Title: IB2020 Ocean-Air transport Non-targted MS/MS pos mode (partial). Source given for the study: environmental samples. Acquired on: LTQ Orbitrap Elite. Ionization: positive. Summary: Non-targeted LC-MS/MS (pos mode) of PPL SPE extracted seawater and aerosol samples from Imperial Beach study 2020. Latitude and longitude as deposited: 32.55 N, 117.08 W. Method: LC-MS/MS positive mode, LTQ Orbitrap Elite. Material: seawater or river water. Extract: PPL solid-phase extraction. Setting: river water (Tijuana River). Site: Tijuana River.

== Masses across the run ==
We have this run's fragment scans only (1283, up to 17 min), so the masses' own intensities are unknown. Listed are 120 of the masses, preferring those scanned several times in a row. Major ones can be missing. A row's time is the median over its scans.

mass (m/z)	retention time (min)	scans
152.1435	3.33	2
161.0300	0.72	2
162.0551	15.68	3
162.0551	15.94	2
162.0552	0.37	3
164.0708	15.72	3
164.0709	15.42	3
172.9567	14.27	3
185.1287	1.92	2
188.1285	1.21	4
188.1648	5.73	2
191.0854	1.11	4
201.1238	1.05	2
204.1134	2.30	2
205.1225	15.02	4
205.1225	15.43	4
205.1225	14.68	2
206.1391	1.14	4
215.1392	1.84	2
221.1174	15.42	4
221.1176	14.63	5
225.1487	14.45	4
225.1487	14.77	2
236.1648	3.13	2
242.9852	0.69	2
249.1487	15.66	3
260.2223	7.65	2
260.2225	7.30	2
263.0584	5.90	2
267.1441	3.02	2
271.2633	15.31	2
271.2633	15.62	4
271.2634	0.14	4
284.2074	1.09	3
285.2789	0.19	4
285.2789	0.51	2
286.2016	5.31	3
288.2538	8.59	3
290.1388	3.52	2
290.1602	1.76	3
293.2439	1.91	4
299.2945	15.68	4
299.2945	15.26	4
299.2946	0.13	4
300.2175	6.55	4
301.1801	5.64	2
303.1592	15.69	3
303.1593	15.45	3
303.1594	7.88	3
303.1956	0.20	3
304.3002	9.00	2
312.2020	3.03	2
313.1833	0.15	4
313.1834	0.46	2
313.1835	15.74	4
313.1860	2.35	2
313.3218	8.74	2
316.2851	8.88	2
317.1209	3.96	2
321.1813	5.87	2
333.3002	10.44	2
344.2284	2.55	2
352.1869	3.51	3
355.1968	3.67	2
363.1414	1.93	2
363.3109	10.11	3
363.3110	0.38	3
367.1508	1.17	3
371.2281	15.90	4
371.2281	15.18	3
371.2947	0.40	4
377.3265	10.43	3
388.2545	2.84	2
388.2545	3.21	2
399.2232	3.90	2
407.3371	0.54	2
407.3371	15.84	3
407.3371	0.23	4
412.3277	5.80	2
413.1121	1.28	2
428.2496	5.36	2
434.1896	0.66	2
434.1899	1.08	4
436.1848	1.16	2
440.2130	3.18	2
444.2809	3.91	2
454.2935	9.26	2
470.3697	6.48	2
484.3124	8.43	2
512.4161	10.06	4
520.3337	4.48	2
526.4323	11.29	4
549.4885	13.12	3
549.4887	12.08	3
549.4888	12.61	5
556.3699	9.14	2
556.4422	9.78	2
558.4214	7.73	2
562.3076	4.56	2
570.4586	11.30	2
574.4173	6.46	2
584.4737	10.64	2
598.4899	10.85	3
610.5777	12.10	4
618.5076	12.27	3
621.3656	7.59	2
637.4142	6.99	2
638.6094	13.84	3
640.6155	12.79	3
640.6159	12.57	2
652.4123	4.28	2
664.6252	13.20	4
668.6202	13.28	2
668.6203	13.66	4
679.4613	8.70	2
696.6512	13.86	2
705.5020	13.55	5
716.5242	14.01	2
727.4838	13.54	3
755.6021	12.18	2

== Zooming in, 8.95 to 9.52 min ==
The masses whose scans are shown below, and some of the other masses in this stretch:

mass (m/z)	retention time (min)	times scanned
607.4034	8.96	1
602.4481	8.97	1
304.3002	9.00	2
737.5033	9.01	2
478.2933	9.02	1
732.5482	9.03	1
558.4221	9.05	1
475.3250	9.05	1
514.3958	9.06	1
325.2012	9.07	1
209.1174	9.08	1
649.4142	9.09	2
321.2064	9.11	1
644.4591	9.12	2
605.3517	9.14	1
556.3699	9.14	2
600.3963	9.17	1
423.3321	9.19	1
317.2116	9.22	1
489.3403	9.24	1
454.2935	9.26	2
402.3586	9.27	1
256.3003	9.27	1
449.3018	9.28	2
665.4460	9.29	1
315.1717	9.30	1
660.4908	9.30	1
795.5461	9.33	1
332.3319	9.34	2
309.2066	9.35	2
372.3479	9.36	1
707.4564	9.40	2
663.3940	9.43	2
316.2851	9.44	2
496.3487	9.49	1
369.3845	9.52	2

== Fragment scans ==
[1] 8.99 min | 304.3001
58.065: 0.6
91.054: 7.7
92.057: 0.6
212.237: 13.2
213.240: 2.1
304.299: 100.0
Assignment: Benzododecinium, CCCCCCCCCCCC[N+](C)(C)Cc1ccccc1 or a close isomer (C21H38N, [M]+).
Fragment ions:
  304.299 precursor
  212.237 C14H30N+ loss of C7H8
  91.054 C7H7+
  58.065 C3H8N+

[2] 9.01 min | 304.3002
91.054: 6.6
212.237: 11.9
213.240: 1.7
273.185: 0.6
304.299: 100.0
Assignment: Benzododecinium, CCCCCCCCCCCC[N+](C)(C)Cc1ccccc1 or a close isomer (C21H38N, [M]+).
Fragment ions:
  304.299 precursor
  212.237 C14H30N+ loss of C7H8
  91.054 C7H7+

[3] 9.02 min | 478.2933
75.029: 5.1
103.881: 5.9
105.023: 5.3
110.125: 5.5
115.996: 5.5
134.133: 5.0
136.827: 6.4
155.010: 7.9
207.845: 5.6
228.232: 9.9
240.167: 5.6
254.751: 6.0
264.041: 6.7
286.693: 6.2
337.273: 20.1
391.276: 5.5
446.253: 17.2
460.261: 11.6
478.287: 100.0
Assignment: Lipid: LPE 18:2 (C23H44NO7P, [M+H]+). Double-bond position and branching are not determined.
Fragment ions:
  478.287 precursor
  337.273 C21H37O3+
  228.232 C14H30NO+
  155.010 C3H8O5P+

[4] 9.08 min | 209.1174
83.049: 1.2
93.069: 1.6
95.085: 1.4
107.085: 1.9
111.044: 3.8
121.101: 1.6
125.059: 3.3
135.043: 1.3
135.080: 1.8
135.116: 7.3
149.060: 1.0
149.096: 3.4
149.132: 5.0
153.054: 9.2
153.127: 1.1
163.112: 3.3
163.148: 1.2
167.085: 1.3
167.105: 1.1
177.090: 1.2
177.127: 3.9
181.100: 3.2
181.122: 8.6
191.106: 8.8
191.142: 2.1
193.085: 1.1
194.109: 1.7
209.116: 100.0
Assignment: Ion formula C12H17O3+; adduct and structure open.
Fragment ions:
  209.116 precursor
  193.085 C11H13O3+ loss of CH4
  191.106 C12H15O2+ loss of H2O
  181.122 C11H17O2+ loss of CO
  177.090 C11H13O2+ loss of CH4O
  167.105 C10H15O2+ loss of C2H2O
  163.112 C11H15O+ loss of CH2O2
  153.127 C10H17O+ loss of C2O2
  153.054 C8H9O3+ loss of C4H8
  149.096 C10H13O+ loss of C2H4O2
  149.060 C9H9O2+ loss of C3H8O
  135.116 C10H15+ loss of C2H2O3
  135.080 C9H11O+ loss of C3H6O2
  135.043 C8H7O2+ loss of C4H10O
  125.059 C7H9O2+ loss of C5H8O
  121.101 C9H13+ loss of C3H4O3
  111.044 C6H7O2+ loss of C6H10O
  107.085 C8H11+
  95.085 C7H11+
  93.069 C7H9+
  83.049 C5H7O+

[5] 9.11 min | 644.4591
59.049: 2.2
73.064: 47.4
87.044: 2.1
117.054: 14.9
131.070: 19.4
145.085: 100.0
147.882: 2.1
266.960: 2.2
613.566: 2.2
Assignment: Likely formula C31H62O12 ([M+NH4]+, ion C31H66NO12+).
Structure candidates for C31H62O12 [M+NH4]+, most likely first:
  0.48 CCCCCCCCOCCOCCOCCOCCOCCOCCOCCOCCOCCOCCC(=O)OCC
  0.52 other
Fragment ions:
  145.085 C7H13O3+
  131.070 C6H11O3+
  117.054 C5H9O3+
  73.064 C4H9O+

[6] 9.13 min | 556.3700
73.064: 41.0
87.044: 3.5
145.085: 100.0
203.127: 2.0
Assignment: Likely formula C26H50O11 ([M+NH4]+, ion C26H54NO11+).
Fragment ions:
  145.085 C7H13O3+
  73.064 C4H9O+

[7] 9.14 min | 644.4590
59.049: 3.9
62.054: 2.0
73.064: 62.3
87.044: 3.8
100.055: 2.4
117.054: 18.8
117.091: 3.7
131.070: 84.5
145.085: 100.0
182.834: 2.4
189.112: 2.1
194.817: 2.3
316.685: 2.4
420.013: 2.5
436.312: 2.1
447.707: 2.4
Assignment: Likely formula C31H62O12 ([M+NH4]+, ion C31H66NO12+).
Structure candidates for C31H62O12 [M+NH4]+, most likely first:
  0.48 CCCCCCCCOCCOCCOCCOCCOCCOCCOCCOCCOCCOCCC(=O)OCC
  0.52 other
Fragment ions:
  145.085 C7H13O3+
  131.070 C6H11O3+
  117.054 C5H9O3+
  73.064 C4H9O+

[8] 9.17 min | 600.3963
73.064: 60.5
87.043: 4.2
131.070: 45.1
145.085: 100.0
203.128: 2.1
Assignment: Likely formula C28H54O12 ([M+NH4]+, ion C28H58NO12+).
Fragment ions:
  145.085 C7H13O3+
  131.070 C6H11O3+
  87.043 C4H7O2+
  73.064 C4H9O+

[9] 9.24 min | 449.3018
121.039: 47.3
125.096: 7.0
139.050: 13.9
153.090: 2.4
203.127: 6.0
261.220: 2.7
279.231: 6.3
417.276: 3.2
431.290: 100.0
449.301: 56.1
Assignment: Ion formula C25H41N2O5+; adduct and structure open.
Fragment ions:
  449.301 precursor
  431.290 C25H39N2O4+ loss of H2O
  279.231 C18H31O2+
  203.127 C10H19O4+
  139.050 C6H7N2O2+
  125.096 C8H13O+
  121.039 C6H5N2O+

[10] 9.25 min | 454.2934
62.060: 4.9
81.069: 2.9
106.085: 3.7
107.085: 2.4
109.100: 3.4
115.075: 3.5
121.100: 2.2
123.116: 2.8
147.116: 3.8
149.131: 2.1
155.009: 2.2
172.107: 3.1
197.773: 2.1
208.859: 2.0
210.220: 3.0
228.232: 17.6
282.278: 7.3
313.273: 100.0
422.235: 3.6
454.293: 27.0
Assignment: Level 3: LPE 16:0 | C21H44NO7P | [M+H]+.
Fragment ions:
  454.293 precursor
  313.273 C19H37O3+
  282.278 C18H36NO+
  228.232 C14H30NO+
  62.060 C2H8NO+

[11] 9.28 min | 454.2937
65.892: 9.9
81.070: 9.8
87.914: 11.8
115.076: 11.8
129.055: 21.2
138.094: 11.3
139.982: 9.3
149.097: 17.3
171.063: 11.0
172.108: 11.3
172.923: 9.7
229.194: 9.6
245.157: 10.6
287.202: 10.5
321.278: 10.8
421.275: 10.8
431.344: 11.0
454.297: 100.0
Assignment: Ion formula C21H45NO7P+; adduct and structure open. This scan alone may not settle the call.

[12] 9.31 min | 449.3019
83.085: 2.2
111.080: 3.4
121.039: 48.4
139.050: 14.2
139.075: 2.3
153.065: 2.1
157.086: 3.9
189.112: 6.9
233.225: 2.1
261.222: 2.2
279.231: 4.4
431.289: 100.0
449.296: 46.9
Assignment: Ion formula C25H41N2O5+; adduct and structure open.
Fragment ions:
  449.296 precursor
  431.289 C25H39N2O4+ loss of H2O
  279.231 C18H31O2+
  189.112 C9H17O4+
  139.050 C6H7N2O2+
  121.039 C6H5N2O+

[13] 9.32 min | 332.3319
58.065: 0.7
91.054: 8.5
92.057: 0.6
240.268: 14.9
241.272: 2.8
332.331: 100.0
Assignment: Benzyl-dimethyl-tetradecylammonium, CCCCCCCCCCCCCC[N+](C)(C)Cc1ccccc1 or a close isomer (C23H42N, [M]+). Likely class: Benzene and substituted derivatives.
Fragment ions:
  332.331 precursor
  240.268 C16H34N+ loss of C7H8
  91.054 C7H7+
  58.065 C3H8N+

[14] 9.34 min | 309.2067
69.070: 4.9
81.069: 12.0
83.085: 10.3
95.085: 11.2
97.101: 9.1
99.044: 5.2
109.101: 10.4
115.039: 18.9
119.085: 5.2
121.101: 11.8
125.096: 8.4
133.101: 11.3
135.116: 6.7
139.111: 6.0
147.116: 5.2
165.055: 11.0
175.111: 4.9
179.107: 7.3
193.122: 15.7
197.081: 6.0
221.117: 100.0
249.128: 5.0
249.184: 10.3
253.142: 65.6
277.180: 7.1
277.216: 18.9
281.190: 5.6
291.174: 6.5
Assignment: Likely formula C18H28O4 ([M+H]+, ion C18H29O4+).
Fragment ions:
  253.142 C14H21O4+ loss of C4H8
  249.184 C16H25O2+ loss of C2H4O2
  221.117 C13H17O3+ loss of C5H12O
  193.122 C12H17O2+
  179.107 C11H15O2+
  175.111 C12H15O+
  165.055 C9H9O3+
  147.116 C11H15+
  139.111 C9H15O+
  135.116 C10H15+
  133.101 C10H13+
  125.096 C8H13O+
  121.101 C9H13+
  119.085 C9H11+
  115.039 C5H7O3+
  109.101 C8H13+
  99.044 C5H7O2+
  97.101 C7H13+
  95.085 C7H11+
  83.085 C6H11+
  81.069 C6H9+
  69.070 C5H9+

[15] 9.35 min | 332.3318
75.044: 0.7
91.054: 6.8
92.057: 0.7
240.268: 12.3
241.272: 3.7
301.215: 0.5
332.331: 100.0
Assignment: Benzyl-dimethyl-tetradecylammonium, CCCCCCCCCCCCCC[N+](C)(C)Cc1ccccc1 or a close isomer (C23H42N, [M]+). Likely class: Benzene and substituted derivatives.
Fragment ions:
  332.331 precursor
  240.268 C16H34N+ loss of C7H8
  91.054 C7H7+

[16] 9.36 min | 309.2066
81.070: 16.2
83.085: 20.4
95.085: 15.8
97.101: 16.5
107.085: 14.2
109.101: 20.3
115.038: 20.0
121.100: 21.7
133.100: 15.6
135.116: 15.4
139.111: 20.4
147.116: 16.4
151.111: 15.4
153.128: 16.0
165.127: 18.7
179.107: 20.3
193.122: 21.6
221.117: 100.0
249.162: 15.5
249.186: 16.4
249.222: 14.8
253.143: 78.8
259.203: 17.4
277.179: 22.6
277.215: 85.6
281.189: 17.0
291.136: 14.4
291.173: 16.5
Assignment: Ion formula C18H29O4+; adduct and structure open.
Fragment ions:
  277.179 C17H25O3+ loss of CH4O
  253.143 C14H21O4+ loss of C4H8
  221.117 C13H17O3+ loss of C5H12O
  193.122 C12H17O2+
  165.127 C11H17O+
  153.128 C10H17O+
  151.111 C10H15O+
  147.116 C11H15+
  139.111 C9H15O+
  135.116 C10H15+
  133.100 C10H13+
  121.100 C9H13+
  115.038 C5H7O3+
  109.101 C8H13+
  107.085 C8H11+
  97.101 C7H13+
  95.085 C7H11+
  83.085 C6H11+
  81.070 C6H9+

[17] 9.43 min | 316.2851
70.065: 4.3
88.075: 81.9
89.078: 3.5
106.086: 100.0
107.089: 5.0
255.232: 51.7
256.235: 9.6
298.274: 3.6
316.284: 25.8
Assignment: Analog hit: Lauryl diethanolamide | CCCCCCCCCCCC(=O)N(CCO)CCO | [M+H]+ | delta +28.0313 | +C2H4. So [M+H]+ of C18H37NO3. Probably C2H4 more (chain two carbons longer, or two methyls); the site is not known. Treat the relationship as a lead only.
Fragment ions:
  316.284 precursor
  255.232 C16H31O2+ loss of C2H7NO
  106.086 C4H12NO2+
  88.075 C4H10NO+
  70.065 C4H8N+

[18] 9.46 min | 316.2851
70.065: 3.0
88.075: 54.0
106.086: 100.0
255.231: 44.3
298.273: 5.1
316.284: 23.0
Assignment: Likely formula C18H37NO3 ([M+H]+, ion C18H38NO3+). Likely class: Fatty Acyls.
Structure candidates for C18H37NO3 [M+H]+, most likely first:
  0.50 N,N-bis(2-hydroxyethyl)tetradecanamide, CCCCCCCCCCCCCC(=O)N(CCO)CCO
  0.50 other
Fragment ions:
  316.284 precursor
  298.273 C18H36NO2+ loss of H2O
  255.231 C16H31O2+ loss of C2H7NO
  106.086 C4H12NO2+
  88.075 C4H10NO+

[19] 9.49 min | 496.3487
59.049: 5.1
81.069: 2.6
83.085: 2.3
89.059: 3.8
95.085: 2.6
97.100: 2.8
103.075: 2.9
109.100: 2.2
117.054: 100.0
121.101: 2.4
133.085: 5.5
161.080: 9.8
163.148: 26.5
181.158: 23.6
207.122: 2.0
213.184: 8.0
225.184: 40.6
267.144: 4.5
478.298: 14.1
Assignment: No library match. Candidate ion formulas, none certain: C24H50NO9+, score 0.76. If right, neutral C24H46O9, [M+NH4]+. If C24H50NO9+: assigned product ions: 225.184 C14H25O2+, 213.184 C13H25O2+, 181.158 C12H21O+, 163.148 C12H19+, 161.080 C7H13O4+, 133.085 C6H13O3+, 117.054 C5H9O3+, 59.049 C3H7O+.

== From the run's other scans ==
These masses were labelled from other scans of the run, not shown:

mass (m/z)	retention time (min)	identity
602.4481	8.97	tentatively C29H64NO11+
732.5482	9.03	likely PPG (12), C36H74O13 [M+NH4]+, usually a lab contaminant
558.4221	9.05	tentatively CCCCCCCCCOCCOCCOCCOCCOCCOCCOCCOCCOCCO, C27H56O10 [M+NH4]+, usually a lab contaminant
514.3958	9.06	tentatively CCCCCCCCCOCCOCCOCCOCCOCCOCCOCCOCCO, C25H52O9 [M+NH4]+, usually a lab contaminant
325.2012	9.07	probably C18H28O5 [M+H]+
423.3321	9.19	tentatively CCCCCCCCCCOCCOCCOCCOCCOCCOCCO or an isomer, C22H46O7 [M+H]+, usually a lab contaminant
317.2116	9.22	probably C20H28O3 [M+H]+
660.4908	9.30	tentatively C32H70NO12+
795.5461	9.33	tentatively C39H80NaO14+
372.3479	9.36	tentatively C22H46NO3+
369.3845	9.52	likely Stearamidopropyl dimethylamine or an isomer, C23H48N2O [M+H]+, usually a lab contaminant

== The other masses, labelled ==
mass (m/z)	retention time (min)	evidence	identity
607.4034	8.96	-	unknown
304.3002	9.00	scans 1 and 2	Benzododecinium or an isomer, C21H38N [M]+, usually a lab contaminant
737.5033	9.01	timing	probably [M+Na]+ of the molecule that gives 732.5482 (likely PPG (12)), usually a lab contaminant
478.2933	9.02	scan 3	LPE 18:2, C23H44NO7P [M+H]+
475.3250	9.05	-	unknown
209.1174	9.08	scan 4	C12H17O3+
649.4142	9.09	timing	probably [M+Na]+ of the molecule that gives 644.4591 (C31H62O12)
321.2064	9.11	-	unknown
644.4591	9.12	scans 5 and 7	probably C31H62O12 [M+NH4]+
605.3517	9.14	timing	probably [M+Na]+ of the molecule that gives 600.3963 (C28H54O12)
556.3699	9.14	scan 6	probably C26H50O11 [M+NH4]+
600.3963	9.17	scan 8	probably C28H54O12 [M+NH4]+
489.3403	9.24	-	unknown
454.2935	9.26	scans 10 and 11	LPE 16:0, C21H44NO7P [M+H]+
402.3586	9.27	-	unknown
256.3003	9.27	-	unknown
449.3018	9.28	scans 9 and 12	C25H41N2O5+
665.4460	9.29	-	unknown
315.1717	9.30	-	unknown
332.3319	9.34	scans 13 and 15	Benzyl-dimethyl-tetradecylammonium or an isomer, C23H42N [M]+, usually a lab contaminant
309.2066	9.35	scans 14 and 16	probably C18H28O4 [M+H]+
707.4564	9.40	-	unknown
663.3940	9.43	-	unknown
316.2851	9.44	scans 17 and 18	probably C18H37NO3 [M+H]+
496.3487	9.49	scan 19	unknown

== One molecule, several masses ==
- At 9.03 min, 2 masses probably come from one molecule, likely PPG (12) (C36H74O13), usually a lab contaminant: 732.5482 [M+NH4]+ and 737.5033 [M+Na]+.
- At 9.12 min, 2 masses probably come from one molecule, C31H62O12: 644.4591 [M+NH4]+ and 649.4142 [M+Na]+.
- At 9.17 min, 2 masses probably come from one molecule, C28H54O12: 600.3963 [M+NH4]+ and 605.3517 [M+Na]+.